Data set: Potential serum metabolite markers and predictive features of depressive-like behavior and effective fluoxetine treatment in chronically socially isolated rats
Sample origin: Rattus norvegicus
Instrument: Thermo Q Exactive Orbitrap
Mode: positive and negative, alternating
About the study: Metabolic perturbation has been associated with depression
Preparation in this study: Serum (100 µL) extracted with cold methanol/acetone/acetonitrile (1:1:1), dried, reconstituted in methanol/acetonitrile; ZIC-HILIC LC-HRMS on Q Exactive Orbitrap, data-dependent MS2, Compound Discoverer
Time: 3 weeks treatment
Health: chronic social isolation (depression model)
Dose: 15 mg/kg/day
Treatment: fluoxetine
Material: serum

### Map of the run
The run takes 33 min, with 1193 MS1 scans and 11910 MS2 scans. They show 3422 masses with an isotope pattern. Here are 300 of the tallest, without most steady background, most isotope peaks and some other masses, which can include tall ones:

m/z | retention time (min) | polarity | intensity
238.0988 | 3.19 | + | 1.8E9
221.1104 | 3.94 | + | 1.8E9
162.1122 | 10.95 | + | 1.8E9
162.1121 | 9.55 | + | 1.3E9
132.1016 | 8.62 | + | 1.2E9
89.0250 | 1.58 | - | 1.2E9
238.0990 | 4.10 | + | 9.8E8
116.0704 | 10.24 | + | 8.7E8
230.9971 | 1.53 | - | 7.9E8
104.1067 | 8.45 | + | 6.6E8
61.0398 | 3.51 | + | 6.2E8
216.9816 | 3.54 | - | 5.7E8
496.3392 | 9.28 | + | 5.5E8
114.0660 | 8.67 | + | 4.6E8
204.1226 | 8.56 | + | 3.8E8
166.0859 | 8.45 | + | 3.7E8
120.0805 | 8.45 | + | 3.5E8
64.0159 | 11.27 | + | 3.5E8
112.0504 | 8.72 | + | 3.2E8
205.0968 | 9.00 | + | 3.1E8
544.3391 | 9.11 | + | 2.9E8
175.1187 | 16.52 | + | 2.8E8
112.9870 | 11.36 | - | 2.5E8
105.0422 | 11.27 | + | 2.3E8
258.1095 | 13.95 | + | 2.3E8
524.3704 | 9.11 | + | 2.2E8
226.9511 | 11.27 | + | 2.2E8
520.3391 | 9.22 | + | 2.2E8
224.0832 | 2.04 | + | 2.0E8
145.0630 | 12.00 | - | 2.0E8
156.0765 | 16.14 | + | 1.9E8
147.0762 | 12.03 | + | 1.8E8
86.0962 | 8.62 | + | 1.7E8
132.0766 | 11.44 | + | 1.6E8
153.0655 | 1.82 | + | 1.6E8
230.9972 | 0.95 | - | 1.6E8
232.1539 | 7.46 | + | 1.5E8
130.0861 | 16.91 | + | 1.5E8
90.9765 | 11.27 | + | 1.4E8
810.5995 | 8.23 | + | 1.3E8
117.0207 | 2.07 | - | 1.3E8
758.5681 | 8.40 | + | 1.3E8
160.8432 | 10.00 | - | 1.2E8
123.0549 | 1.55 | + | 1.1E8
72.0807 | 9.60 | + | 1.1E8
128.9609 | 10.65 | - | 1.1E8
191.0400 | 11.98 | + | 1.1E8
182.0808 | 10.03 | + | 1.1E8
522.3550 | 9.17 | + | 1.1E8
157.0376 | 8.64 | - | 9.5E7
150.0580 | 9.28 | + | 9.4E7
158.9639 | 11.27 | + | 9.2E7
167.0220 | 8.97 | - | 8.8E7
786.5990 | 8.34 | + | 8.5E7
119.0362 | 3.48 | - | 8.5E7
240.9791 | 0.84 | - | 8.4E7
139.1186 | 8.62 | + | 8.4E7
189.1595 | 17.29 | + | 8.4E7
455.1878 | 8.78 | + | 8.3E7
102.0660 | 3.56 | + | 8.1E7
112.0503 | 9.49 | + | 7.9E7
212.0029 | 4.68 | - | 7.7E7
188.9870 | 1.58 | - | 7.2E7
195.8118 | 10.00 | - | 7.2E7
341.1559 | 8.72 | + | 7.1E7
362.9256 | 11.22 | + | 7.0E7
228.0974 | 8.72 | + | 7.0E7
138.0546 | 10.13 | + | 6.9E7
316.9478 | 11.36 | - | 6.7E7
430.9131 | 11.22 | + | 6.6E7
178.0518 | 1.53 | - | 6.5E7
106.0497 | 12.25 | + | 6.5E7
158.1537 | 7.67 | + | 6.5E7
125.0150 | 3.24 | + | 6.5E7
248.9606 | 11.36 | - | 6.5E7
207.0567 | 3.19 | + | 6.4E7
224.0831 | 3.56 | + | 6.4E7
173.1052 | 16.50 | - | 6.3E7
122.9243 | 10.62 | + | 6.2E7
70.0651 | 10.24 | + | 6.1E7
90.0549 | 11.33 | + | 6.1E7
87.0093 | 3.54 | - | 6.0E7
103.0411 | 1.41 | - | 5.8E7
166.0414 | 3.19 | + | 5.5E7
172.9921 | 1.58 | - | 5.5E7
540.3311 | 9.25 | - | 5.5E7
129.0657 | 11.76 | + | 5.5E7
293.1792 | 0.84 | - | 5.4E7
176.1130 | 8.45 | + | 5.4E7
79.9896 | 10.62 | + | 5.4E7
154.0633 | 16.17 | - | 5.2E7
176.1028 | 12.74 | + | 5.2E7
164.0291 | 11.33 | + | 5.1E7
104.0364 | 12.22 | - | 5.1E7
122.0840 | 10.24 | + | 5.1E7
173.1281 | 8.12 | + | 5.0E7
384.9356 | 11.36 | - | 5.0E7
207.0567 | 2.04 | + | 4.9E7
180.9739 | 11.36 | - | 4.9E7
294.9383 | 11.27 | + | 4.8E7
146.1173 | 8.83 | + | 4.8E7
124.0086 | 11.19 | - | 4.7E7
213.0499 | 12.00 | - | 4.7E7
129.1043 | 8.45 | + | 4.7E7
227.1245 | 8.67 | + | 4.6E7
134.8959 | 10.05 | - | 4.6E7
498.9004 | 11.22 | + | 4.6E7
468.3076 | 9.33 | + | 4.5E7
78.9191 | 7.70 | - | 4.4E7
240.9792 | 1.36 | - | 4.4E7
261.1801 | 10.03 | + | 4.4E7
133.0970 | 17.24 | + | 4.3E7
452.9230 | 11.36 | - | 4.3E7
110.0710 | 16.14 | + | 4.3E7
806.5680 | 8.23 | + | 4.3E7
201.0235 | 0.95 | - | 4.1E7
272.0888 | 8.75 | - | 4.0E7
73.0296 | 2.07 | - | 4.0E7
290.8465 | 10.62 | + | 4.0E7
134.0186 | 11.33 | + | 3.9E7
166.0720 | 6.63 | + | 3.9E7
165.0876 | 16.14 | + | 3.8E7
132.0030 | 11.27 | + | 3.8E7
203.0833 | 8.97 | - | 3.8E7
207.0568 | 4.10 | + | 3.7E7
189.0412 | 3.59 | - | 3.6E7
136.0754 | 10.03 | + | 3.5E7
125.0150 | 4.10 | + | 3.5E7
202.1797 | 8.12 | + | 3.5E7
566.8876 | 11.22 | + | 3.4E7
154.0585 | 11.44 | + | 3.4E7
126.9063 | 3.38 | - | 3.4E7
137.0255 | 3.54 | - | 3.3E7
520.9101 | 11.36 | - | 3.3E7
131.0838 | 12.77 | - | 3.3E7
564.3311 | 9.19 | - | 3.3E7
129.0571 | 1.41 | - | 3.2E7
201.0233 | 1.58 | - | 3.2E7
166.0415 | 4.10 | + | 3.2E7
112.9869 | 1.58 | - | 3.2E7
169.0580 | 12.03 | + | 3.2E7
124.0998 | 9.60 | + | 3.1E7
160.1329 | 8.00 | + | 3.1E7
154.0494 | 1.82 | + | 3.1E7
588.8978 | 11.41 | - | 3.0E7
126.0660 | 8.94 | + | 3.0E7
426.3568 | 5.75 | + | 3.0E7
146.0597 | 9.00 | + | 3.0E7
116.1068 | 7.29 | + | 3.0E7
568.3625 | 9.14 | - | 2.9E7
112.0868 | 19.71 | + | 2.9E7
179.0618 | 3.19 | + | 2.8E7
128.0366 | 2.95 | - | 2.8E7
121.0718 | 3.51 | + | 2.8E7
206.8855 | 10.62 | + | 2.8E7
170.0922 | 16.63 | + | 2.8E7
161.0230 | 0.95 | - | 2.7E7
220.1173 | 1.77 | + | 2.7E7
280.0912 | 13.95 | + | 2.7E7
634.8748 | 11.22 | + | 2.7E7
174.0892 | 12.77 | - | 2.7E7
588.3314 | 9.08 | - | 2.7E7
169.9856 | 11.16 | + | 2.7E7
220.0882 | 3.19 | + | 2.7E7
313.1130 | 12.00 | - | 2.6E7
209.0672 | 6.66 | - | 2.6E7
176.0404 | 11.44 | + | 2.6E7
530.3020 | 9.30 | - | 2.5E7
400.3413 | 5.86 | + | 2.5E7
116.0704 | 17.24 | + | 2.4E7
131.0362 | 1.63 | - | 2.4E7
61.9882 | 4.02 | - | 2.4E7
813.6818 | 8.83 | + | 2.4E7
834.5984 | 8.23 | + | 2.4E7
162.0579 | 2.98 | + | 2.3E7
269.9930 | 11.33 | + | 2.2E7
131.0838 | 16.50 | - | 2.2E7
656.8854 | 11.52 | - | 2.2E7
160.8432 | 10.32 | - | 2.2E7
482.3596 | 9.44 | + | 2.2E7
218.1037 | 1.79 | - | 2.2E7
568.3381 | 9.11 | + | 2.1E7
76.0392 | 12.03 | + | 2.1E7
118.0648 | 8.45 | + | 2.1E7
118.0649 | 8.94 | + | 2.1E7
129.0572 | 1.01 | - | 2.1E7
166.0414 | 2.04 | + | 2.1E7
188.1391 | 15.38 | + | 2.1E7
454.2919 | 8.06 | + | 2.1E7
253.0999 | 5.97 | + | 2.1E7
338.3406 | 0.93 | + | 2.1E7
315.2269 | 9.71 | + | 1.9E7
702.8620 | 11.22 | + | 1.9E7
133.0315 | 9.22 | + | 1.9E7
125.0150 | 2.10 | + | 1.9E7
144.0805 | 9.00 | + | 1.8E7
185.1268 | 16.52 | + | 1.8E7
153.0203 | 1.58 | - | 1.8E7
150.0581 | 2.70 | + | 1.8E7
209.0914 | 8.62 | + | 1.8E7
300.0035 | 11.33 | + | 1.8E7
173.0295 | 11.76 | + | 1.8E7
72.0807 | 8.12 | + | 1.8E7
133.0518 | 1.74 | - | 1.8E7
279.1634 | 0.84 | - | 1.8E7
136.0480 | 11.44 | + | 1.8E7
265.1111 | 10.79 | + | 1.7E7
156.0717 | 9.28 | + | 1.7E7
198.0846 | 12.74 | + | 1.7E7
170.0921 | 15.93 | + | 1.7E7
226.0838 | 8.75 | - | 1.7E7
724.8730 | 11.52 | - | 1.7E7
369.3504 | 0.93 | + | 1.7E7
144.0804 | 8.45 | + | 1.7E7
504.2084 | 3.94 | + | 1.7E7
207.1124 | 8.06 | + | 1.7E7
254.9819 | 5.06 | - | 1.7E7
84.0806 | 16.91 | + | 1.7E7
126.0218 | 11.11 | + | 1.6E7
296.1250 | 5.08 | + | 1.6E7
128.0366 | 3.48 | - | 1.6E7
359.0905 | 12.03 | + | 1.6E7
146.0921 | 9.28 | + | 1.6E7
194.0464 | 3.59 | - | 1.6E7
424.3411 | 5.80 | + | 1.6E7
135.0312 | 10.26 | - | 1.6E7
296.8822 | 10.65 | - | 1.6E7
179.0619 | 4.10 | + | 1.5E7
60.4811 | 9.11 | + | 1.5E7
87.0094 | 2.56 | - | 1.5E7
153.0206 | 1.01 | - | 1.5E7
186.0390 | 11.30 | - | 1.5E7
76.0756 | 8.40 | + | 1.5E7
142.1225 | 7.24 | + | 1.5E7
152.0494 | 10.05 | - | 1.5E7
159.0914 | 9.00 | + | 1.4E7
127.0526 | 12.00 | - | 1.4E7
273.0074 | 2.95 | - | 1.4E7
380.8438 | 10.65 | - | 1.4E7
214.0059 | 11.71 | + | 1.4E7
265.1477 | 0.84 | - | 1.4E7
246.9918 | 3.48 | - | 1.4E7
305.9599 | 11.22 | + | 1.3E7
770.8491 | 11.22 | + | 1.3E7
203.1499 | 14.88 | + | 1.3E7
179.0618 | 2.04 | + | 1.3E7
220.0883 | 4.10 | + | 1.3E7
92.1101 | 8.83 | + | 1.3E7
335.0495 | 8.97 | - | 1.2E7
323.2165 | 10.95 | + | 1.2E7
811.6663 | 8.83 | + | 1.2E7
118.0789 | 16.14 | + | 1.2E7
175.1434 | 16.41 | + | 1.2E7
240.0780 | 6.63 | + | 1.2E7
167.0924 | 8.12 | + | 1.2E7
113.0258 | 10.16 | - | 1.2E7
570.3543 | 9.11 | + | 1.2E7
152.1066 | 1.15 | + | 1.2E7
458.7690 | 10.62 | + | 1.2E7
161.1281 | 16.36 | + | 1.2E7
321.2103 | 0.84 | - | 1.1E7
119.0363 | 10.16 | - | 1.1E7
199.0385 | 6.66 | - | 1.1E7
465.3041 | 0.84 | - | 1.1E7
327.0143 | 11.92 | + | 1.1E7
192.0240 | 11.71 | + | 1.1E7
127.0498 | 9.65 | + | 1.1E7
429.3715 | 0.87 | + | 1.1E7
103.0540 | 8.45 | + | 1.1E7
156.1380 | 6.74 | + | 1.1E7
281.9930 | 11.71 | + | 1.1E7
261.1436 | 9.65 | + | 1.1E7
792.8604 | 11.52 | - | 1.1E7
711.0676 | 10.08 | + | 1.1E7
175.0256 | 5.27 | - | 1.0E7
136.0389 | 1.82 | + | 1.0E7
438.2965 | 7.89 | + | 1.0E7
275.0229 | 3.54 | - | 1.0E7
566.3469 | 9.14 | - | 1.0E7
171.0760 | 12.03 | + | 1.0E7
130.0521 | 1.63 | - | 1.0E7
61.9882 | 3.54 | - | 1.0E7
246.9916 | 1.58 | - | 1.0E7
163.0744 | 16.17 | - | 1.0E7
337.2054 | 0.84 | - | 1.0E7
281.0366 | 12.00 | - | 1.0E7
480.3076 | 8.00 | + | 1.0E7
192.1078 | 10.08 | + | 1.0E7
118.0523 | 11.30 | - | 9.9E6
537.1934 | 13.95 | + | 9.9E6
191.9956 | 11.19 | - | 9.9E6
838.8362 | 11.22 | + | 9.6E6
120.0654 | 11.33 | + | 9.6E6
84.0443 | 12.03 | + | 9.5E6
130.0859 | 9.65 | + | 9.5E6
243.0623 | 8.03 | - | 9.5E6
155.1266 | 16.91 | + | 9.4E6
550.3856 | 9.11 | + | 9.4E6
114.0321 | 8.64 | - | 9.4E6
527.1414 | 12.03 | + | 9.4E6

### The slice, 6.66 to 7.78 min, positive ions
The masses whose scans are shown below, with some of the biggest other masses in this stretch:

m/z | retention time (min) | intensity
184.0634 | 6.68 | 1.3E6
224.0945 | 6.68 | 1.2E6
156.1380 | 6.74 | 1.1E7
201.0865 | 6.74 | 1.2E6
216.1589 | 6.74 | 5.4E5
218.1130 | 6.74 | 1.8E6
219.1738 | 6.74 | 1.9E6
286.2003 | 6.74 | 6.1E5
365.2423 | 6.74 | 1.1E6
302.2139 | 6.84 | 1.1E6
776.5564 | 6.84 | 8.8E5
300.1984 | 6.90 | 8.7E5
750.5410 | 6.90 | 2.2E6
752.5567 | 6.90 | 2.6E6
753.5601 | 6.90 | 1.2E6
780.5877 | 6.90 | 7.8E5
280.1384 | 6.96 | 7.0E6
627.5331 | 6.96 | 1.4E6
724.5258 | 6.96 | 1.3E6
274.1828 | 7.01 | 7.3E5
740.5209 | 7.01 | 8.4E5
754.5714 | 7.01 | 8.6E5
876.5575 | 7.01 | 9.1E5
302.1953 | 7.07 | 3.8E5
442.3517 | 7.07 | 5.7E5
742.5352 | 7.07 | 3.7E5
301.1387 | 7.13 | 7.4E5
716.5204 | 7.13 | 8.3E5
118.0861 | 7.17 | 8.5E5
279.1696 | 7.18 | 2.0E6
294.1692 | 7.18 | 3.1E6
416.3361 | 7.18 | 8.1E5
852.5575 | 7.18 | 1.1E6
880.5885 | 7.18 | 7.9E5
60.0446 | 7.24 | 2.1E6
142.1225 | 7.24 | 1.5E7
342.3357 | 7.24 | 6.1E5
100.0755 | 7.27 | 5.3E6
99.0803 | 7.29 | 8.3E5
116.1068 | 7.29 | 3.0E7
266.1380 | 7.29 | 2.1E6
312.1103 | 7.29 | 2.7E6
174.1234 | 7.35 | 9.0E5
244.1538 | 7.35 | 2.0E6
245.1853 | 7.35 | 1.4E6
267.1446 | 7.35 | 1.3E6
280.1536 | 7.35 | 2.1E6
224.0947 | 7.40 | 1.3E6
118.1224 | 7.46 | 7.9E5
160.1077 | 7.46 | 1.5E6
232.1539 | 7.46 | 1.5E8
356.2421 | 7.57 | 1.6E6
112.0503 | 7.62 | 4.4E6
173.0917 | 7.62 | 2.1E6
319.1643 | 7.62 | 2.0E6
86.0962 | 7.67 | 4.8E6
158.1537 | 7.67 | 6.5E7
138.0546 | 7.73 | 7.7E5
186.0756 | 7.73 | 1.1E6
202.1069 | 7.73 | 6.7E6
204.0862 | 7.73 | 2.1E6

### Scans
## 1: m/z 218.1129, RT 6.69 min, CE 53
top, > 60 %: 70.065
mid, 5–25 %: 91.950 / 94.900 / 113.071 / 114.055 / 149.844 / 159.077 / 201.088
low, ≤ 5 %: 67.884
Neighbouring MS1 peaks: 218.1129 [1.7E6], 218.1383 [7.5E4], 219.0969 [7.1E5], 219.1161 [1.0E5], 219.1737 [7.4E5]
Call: [M+H]+ of C8H15N3O4. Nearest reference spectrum Acetylcitrulline, CC(O)=NC(CCCNC(=N)O)C(=O)O; the fit is partial, so an isomer is as likely. Belongs to Organic acids and derivatives / Carboxylic acids and derivatives.
Peaks:
70.065 C4H8N+
113.071 C5H9N2O+
114.055 C5H8NO2+
159.077 C6H11N2O3+ (loss of C2H5NO)
201.088 C8H13N2O4+ (loss of NH3)

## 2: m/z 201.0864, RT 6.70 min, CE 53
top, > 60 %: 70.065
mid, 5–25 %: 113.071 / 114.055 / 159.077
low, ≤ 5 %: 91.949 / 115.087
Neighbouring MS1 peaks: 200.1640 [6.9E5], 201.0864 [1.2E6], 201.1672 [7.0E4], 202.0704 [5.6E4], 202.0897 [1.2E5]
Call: Elutes with scan 1, and the two masses fit one molecule, C8H15N3O4, as [M+H]+ there and [M+H-NH3]+ here. The ion is then C8H13N2O4+.
Peaks:
70.065 C4H8N+
113.071 C5H9N2O+ (loss of C3H4O3)
114.055 C5H8NO2+ (loss of C3H5NO2)
159.077 C6H11N2O3+ (loss of C2H2O)

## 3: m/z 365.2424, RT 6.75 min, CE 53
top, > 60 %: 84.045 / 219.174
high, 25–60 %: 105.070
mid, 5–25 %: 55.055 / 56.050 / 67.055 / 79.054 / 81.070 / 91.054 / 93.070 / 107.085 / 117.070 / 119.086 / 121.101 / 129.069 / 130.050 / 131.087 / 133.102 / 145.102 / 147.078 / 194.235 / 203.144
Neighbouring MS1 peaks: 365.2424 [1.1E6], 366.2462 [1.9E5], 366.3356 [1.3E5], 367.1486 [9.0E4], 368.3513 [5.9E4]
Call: Likely formula C20H32N2O4 ([M+H]+, ion C20H33N2O4+). (p = 0.97).
Peaks:
55.055 C4H7+
56.050 C3H6N+
67.055 C5H7+
79.054 C6H7+
81.070 C6H9+
84.045 C4H6NO+
91.054 C7H7+
93.070 C7H9+
105.070 C8H9+
107.085 C8H11+
117.070 C9H9+
119.086 C9H11+
121.101 C9H13+
130.050 C5H8NO3+
131.087 C10H11+
133.102 C10H13+
145.102 C11H13+
147.078 C5H11N2O3+
203.144 C14H19O+
219.174 C15H23O+
Chance of each structure for C20H32N2O4 [M+H]+:
CC(C)(C)c1cc(CNC(CCC(N)=O)C(=O)O)cc(C(C)(C)C)c1O (in silico), p=0.09
CC(C)(C)c1cc(CNC(=O)CCC(N)C(=O)O)cc(C(C)(C)C)c1O (in silico), p=0.05
not listed, p=0.86

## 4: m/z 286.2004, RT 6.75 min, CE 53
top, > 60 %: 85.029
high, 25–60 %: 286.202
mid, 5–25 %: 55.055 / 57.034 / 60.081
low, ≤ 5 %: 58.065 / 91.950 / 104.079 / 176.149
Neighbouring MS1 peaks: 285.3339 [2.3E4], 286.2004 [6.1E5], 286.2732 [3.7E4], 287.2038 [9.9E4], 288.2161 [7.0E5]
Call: Ion formula C15H28NO4+; adduct and structure open. (p = 1.00). Likely class: Fatty Acyls.
Peaks:
55.055 C4H7+
57.034 C3H5O+
58.065 C3H8N+
60.081 C3H10N+
85.029 C4H5O2+
286.202 C15H28NO4+ (precursor)

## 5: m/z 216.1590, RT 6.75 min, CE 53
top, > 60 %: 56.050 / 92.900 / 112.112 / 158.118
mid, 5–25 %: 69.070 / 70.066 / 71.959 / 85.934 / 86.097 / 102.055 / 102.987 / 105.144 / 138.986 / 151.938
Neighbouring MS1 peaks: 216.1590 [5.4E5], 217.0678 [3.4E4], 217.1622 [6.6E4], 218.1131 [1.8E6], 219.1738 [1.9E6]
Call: Likely formula C11H21NO3 ([M+H]+, ion C11H22NO3+). (p = 0.99). Likely class: Carboxylic acids and derivatives.
Peaks:
56.050 C3H6N+
69.070 C5H9+
70.066 C4H8N+
86.097 C5H12N+
102.055 C4H8NO2+
112.112 C7H14N+
158.118 C8H16NO2+ (loss of C3H6O)

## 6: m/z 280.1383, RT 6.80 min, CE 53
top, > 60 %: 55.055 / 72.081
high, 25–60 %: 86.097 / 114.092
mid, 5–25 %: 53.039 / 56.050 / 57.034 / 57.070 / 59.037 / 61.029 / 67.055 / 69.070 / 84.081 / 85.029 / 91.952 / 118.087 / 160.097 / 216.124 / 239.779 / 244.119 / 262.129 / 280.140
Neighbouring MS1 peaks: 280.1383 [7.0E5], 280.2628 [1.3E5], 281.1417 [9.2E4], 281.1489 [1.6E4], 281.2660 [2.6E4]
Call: Likely formula C11H21NO7 ([M+H]+, ion C11H22NO7+). (p = 0.89).
Peaks:
53.039 C4H5+
55.055 C4H7+
56.050 C3H6N+
57.034 C3H5O+
57.070 C4H9+
61.029 C2H5O2+
67.055 C5H7+
69.070 C5H9+
72.081 C4H10N+
84.081 C5H10N+
85.029 C4H5O2+
86.097 C5H12N+
114.092 C6H12NO+
118.087 C5H12NO2+
160.097 C7H14NO3+
216.124 C10H18NO4+ (loss of CH2O2 + H2O)
244.119 C11H18NO5+ (loss of 2 H2O)
262.129 C11H20NO6+ (loss of H2O)
280.140 C11H22NO7+ (precursor)
Chance of each structure for C11H21NO7 [M+H]+:
CC(C)C(NC1OC(CO)C(O)C(O)C1O)C(=O)O, p=0.15
CC(C)C(NC(C=O)C(O)C(O)C(O)CO)C(=O)O, p=0.12
Fructosyl valine, CC(C)C(NC1(CO)OC(CO)C(O)C1O)C(=O)O, p=0.04
CC(C)C(N)C(=O)OC(C=O)C(O)C(O)C(O)CO, p=0.03
not listed, p=0.66

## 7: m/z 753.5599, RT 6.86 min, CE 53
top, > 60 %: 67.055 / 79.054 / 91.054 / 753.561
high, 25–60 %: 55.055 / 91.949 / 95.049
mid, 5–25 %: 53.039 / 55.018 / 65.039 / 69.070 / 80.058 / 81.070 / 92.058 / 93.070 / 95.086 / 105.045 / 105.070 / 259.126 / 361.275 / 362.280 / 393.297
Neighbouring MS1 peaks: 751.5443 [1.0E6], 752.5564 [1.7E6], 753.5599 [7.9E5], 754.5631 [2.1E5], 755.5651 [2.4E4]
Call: Ion formula C43H79NO7P+; adduct and structure open. (p = 0.91) Likely class: Glycerophospholipids. The selected precursor is its M+1 isotope peak.

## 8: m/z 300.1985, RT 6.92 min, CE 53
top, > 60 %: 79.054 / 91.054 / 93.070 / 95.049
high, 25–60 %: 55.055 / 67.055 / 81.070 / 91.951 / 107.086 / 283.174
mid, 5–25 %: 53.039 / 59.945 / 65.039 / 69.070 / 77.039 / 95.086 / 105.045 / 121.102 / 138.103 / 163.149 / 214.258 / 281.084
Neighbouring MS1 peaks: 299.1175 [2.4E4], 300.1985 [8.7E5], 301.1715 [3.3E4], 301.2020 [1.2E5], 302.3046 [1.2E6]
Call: Ion formula C16H30NO2S+; adduct and structure open. (p = 0.98).
Peaks:
53.039 C4H5+
55.055 C4H7+
65.039 C5H5+
67.055 C5H7+
69.070 C5H9+
77.039 C6H5+
79.054 C6H7+
81.070 C6H9+
91.054 C7H7+
93.070 C7H9+
95.049 C6H7O+
95.086 C7H11+
107.086 C8H11+
121.102 C9H13+
163.149 C12H19+
283.174 C16H27O2S+ (loss of NH3)

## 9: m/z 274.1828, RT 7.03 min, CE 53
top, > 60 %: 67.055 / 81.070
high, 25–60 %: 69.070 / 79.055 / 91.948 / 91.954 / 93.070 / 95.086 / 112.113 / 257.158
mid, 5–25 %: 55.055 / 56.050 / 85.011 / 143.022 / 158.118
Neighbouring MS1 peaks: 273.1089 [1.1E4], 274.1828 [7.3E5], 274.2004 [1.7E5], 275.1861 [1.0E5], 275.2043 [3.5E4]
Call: Ion C14H28NO2S+; neutral C14H27NO2S, RDBE 2; structure open.
Peaks:
55.055 C4H7+
56.050 C3H6N+
67.055 C5H7+
69.070 C5H9+
79.055 C6H7+
81.070 C6H9+
85.011 C4H5S+
93.070 C7H9+
95.086 C7H11+
112.113 C7H14N+
158.118 C8H16NO2+
257.158 C14H25O2S+ (loss of NH3)

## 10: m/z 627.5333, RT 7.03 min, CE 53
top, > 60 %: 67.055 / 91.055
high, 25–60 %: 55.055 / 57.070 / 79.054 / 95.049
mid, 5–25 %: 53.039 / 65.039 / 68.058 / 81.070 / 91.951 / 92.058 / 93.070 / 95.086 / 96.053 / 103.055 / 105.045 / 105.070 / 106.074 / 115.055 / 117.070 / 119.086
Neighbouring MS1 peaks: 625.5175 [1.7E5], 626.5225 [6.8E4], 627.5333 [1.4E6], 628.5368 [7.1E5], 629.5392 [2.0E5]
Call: Candidate ion formulas, none certain: C41H71O4+ 0.86. Assuming C41H71O4+: fragment formulas: 119.086 C9H11+, 117.070 C9H9+, 115.055 C9H7+, 105.070 C8H9+, 103.055 C8H7+, 95.086 C7H11+, 95.049 C6H7O+, 93.070 C7H9+, 91.055 C7H7+, 81.070 C6H9+, 79.054 C6H7+, 67.055 C5H7+, 65.039 C5H5+, 57.070 C4H9+, 55.055 C4H7+, 53.039 C4H5+.

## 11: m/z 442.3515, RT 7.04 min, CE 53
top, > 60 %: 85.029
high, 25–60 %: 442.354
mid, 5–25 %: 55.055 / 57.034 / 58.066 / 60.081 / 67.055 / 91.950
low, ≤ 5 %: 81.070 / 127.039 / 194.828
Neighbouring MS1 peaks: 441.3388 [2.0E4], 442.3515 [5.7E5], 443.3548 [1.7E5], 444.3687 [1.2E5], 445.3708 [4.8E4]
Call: Fragments are those of a acylcarnitine. Mass fits CAR 18:1;O, C25H47NO5, as [M+H]+.
Peaks:
55.055 C4H7+
57.034 C3H5O+
58.066 C3H8N+
60.081 C3H10N+
67.055 C5H7+
81.070 C6H9+
85.029 C4H5O2+
442.354 C25H48NO5+ (precursor)

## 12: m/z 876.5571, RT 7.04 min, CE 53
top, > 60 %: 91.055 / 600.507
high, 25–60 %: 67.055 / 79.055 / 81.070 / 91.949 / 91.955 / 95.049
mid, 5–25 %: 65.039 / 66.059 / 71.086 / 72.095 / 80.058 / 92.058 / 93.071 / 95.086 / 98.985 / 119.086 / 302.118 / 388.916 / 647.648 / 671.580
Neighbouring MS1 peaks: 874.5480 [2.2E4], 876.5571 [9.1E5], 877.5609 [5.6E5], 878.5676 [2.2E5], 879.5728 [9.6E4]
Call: No annotation.

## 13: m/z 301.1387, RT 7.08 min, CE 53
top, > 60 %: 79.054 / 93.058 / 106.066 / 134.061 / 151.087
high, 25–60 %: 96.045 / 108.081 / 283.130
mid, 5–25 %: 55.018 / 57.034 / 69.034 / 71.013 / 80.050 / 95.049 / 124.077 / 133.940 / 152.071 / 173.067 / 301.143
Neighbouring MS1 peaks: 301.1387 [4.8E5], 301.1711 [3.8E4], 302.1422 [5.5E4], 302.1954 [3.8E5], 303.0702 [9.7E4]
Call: Likely formula C13H20N2O6 ([M+H]+, ion C13H21N2O6+). (p = 0.70).
Peaks:
55.018 C3H3O+
57.034 C3H5O+
69.034 C4H5O+
71.013 C3H3O2+
79.054 C6H7+
80.050 C5H6N+
93.058 C6H7N+•
95.049 C6H7O+
96.045 C5H6NO+
106.066 C7H8N+
108.081 C7H10N+
124.077 C7H10NO+
134.061 C8H8NO+
151.087 C8H11N2O+
152.071 C8H10NO2+
283.130 C13H19N2O5+ (loss of H2O)
301.143 C13H21N2O6+ (precursor)

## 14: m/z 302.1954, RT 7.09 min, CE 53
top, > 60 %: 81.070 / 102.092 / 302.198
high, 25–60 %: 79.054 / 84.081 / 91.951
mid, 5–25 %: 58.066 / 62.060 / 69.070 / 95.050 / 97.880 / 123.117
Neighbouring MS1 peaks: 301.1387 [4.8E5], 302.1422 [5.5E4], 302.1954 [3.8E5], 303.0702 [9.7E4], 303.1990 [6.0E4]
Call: Likely formula C15H27NO5 ([M+H]+, ion C15H28NO5+). (p = 0.90).
Peaks:
58.066 C3H8N+
62.060 C2H8NO+
69.070 C5H9+
79.054 C6H7+
81.070 C6H9+
84.081 C5H10N+
95.050 C6H7O+
102.092 C5H12NO+
123.117 C9H15+
302.198 C15H28NO5+ (precursor)
Chance of each structure for C15H27NO5 [M+H]+:
CC1(C)CC(OC(=O)CCC(=O)O)CC(C)(C)N1CCO, p=0.43
not listed, p=0.57

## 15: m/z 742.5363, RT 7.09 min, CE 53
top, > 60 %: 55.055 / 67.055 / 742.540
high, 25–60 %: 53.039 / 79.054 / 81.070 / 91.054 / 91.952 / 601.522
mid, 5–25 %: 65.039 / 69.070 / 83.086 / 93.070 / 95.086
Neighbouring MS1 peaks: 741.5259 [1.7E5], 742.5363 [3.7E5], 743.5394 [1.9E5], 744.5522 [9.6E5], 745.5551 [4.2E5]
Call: Fragments are those of a phosphatidylethanolamine. Mass fits PE 36:3, C41H76NO8P, as [M+H]+.
Peaks:
53.039 C4H5+
55.055 C4H7+
65.039 C5H5+
67.055 C5H7+
69.070 C5H9+
79.054 C6H7+
81.070 C6H9+
83.086 C6H11+
91.054 C7H7+
93.070 C7H9+
95.086 C7H11+
601.522 C39H69O4+
742.540 C41H77NO8P+ (precursor)

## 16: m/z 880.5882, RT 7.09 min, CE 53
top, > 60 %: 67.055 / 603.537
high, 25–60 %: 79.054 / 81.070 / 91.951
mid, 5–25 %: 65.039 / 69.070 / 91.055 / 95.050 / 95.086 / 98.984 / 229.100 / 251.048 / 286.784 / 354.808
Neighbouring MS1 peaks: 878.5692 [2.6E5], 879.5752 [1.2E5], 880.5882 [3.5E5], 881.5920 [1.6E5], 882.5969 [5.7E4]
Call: phosphatidylinositol; PI 36:2; C45H83O13P; [M+NH4]+.
Peaks:
65.039 C5H5+
67.055 C5H7+
69.070 C5H9+
79.054 C6H7+
81.070 C6H9+
91.055 C7H7+
95.050 C6H7O+
95.086 C7H11+
98.984 H4O4P+
229.100 C11H18O3P+
251.048 C12H12O4P+
603.537 C39H71O4+

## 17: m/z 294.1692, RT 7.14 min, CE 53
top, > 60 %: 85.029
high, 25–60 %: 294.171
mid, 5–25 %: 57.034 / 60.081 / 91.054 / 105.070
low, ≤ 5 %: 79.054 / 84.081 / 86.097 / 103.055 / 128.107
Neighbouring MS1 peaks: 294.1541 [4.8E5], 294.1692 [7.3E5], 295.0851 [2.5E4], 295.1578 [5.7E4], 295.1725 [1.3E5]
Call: Ion formula C16H24NO4+; adduct and structure open. (p = 1.00). Likely class: Fatty Acyls.
Peaks:
57.034 C3H5O+
60.081 C3H10N+
79.054 C6H7+
84.081 C5H10N+
85.029 C4H5O2+
91.054 C7H7+
105.070 C8H9+
294.171 C16H24NO4+ (precursor)

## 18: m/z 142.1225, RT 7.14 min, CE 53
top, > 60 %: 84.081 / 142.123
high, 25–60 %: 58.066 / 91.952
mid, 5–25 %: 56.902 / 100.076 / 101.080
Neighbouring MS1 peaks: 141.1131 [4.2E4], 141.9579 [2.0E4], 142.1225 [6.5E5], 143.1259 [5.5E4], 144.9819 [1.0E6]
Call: Ion formula C8H16NO+; adduct and structure open. (p = 1.00).
Peaks:
58.066 C3H8N+ (loss of C5H8O)
84.081 C5H10N+ (loss of C3H6O)
100.076 C5H10NO+ (loss of C3H6)
142.123 C8H16NO+ (precursor)

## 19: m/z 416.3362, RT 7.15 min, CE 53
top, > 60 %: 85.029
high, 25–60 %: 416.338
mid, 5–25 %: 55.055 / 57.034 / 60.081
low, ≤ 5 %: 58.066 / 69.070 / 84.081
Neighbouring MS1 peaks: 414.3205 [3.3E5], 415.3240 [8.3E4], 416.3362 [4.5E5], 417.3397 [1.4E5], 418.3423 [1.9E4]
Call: [M+H]+ of CAR 16:0;O, C23H45NO5 (rule-based lipid annotation).
Peaks:
55.055 C4H7+
57.034 C3H5O+
60.081 C3H10N+
85.029 C4H5O2+
416.338 C23H46NO5+ (precursor)

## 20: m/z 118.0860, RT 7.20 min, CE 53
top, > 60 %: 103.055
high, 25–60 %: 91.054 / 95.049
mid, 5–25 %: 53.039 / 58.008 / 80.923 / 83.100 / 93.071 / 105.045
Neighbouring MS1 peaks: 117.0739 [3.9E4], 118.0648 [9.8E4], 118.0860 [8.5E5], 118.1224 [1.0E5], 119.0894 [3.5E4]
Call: Ion formula C5H12NO2+; adduct and structure open. Much of the strong signal is not assigned to this ion.

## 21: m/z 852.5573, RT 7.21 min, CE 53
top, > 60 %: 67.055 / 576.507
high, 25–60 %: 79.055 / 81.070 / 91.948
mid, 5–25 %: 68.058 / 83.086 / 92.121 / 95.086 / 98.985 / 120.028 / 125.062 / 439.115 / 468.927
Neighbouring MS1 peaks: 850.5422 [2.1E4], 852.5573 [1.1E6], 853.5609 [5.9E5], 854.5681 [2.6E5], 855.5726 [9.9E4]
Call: Probably PI 34:2, C43H79O13P, as [M+NH4]+. A better scan would help confirm this. (p = 0.74).
Peaks:
67.055 C5H7+
79.055 C6H7+
81.070 C6H9+
83.086 C6H11+
95.086 C7H11+
98.985 H4O4P+

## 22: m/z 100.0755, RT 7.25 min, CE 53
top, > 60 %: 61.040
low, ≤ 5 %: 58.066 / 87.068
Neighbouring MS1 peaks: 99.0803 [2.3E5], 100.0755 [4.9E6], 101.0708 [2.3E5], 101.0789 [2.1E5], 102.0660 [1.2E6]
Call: Best ion formula, uncertain: C5H10NO+. A better scan would help confirm this. Much of the strong signal is not assigned to this ion.

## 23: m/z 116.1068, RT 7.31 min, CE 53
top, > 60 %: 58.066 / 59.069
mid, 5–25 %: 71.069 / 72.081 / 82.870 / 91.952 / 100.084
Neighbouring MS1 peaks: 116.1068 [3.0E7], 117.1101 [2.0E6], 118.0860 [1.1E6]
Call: Ion formula C6H14NO+; adduct and structure open. Much of the strong signal is not assigned to this ion.

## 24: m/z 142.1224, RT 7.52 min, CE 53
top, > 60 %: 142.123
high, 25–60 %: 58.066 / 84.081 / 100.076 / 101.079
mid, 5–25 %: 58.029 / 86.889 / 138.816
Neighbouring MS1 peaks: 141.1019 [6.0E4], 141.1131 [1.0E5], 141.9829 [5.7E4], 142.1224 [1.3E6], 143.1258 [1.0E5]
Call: Ion formula C8H16NO+; adduct and structure open. (p = 1.00).
Peaks:
58.029 C2H4NO+ (loss of C6H12)
58.066 C3H8N+ (loss of C5H8O)
84.081 C5H10N+ (loss of C3H6O)
100.076 C5H10NO+ (loss of C3H6)
142.123 C8H16NO+ (precursor)

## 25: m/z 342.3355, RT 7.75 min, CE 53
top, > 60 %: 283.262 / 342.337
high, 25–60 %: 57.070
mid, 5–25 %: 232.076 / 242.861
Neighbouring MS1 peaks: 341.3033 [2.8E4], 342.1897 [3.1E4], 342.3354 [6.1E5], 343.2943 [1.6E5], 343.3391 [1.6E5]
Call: Ion formula C21H44NO2+; adduct and structure open. A better scan would help confirm this.

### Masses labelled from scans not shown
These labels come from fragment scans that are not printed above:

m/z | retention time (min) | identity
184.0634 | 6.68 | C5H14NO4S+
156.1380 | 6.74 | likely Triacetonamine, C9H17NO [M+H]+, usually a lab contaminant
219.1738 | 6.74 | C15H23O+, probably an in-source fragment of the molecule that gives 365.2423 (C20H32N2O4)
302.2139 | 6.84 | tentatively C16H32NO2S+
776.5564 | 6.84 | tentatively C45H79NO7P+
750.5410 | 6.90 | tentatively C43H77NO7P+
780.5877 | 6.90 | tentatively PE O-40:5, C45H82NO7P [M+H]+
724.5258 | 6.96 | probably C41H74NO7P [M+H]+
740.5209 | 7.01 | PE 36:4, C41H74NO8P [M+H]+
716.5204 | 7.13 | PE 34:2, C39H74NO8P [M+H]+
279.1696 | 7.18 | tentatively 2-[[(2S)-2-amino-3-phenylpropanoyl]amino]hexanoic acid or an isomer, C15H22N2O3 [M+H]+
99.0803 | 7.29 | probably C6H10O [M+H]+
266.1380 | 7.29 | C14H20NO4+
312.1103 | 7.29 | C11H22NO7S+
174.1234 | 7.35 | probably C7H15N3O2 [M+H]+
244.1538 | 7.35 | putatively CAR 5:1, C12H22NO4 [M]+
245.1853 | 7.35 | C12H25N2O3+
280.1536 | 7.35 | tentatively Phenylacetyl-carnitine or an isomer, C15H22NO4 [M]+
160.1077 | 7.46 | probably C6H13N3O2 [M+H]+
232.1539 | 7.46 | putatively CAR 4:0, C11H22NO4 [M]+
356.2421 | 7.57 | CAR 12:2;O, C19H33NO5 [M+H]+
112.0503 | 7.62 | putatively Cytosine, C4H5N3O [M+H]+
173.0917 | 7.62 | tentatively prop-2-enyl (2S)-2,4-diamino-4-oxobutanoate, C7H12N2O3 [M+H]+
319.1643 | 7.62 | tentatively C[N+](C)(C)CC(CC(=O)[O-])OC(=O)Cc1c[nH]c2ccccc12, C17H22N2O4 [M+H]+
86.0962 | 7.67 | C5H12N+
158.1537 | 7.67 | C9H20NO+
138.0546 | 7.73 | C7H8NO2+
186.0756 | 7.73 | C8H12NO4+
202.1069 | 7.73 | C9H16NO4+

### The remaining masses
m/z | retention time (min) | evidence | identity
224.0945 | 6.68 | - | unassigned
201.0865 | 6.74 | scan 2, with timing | probably [M+H-NH3]+ of the molecule that gives 218.1130 (tentatively Acetylcitrulline or an isomer)
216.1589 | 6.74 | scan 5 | probably C11H21NO3 [M+H]+
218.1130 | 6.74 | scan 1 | tentatively Acetylcitrulline or an isomer, C8H15N3O4 [M+H]+
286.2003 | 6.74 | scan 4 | C15H28NO4+
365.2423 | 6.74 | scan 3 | probably C20H32N2O4 [M+H]+
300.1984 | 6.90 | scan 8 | C16H30NO2S+
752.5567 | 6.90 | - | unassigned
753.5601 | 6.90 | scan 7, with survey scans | probably an isotope peak of 752.5567
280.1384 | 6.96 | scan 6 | probably C11H21NO7 [M+H]+
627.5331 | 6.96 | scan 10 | unassigned
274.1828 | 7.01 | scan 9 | C14H28NO2S+
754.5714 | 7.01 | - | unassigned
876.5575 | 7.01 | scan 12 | unassigned
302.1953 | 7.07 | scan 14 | probably C15H27NO5 [M+H]+
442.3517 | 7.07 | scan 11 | CAR 18:1;O, C25H47NO5 [M+H]+
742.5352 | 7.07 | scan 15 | PE 36:3, C41H76NO8P [M+H]+
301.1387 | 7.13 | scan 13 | probably C13H20N2O6 [M+H]+
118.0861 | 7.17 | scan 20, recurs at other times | probably C5H12NO2+ (the spectrum may be mixed) (perhaps background, or a peak's tail)
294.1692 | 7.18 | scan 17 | C16H24NO4+
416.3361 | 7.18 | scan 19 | CAR 16:0;O, C23H45NO5 [M+H]+
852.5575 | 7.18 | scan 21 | likely PI 34:2, C43H79O13P [M+NH4]+
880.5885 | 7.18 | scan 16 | PI 36:2, C45H83O13P [M+NH4]+
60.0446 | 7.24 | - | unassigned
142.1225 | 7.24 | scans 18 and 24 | C8H16NO+
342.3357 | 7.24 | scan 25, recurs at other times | probably C21H44NO2+ (perhaps background, or a peak's tail)
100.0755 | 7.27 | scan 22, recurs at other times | tentatively C5H10NO+ (the spectrum may be mixed) (perhaps background, or a peak's tail)
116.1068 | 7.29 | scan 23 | probably C6H14NO+ (the spectrum may be mixed)
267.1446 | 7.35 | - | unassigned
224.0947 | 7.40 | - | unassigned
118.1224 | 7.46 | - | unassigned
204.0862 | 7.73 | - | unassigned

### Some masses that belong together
- At 6.74 min, 2 masses probably come from one molecule, tentatively Acetylcitrulline or an isomer (C8H15N3O4): 218.1130 [M+H]+ and 201.0865 [M+H-NH3]+.
- At 6.74 min, 2 masses probably come from one molecule, C20H32N2O4: 365.2423 [M+H]+ and 219.1738 fragment.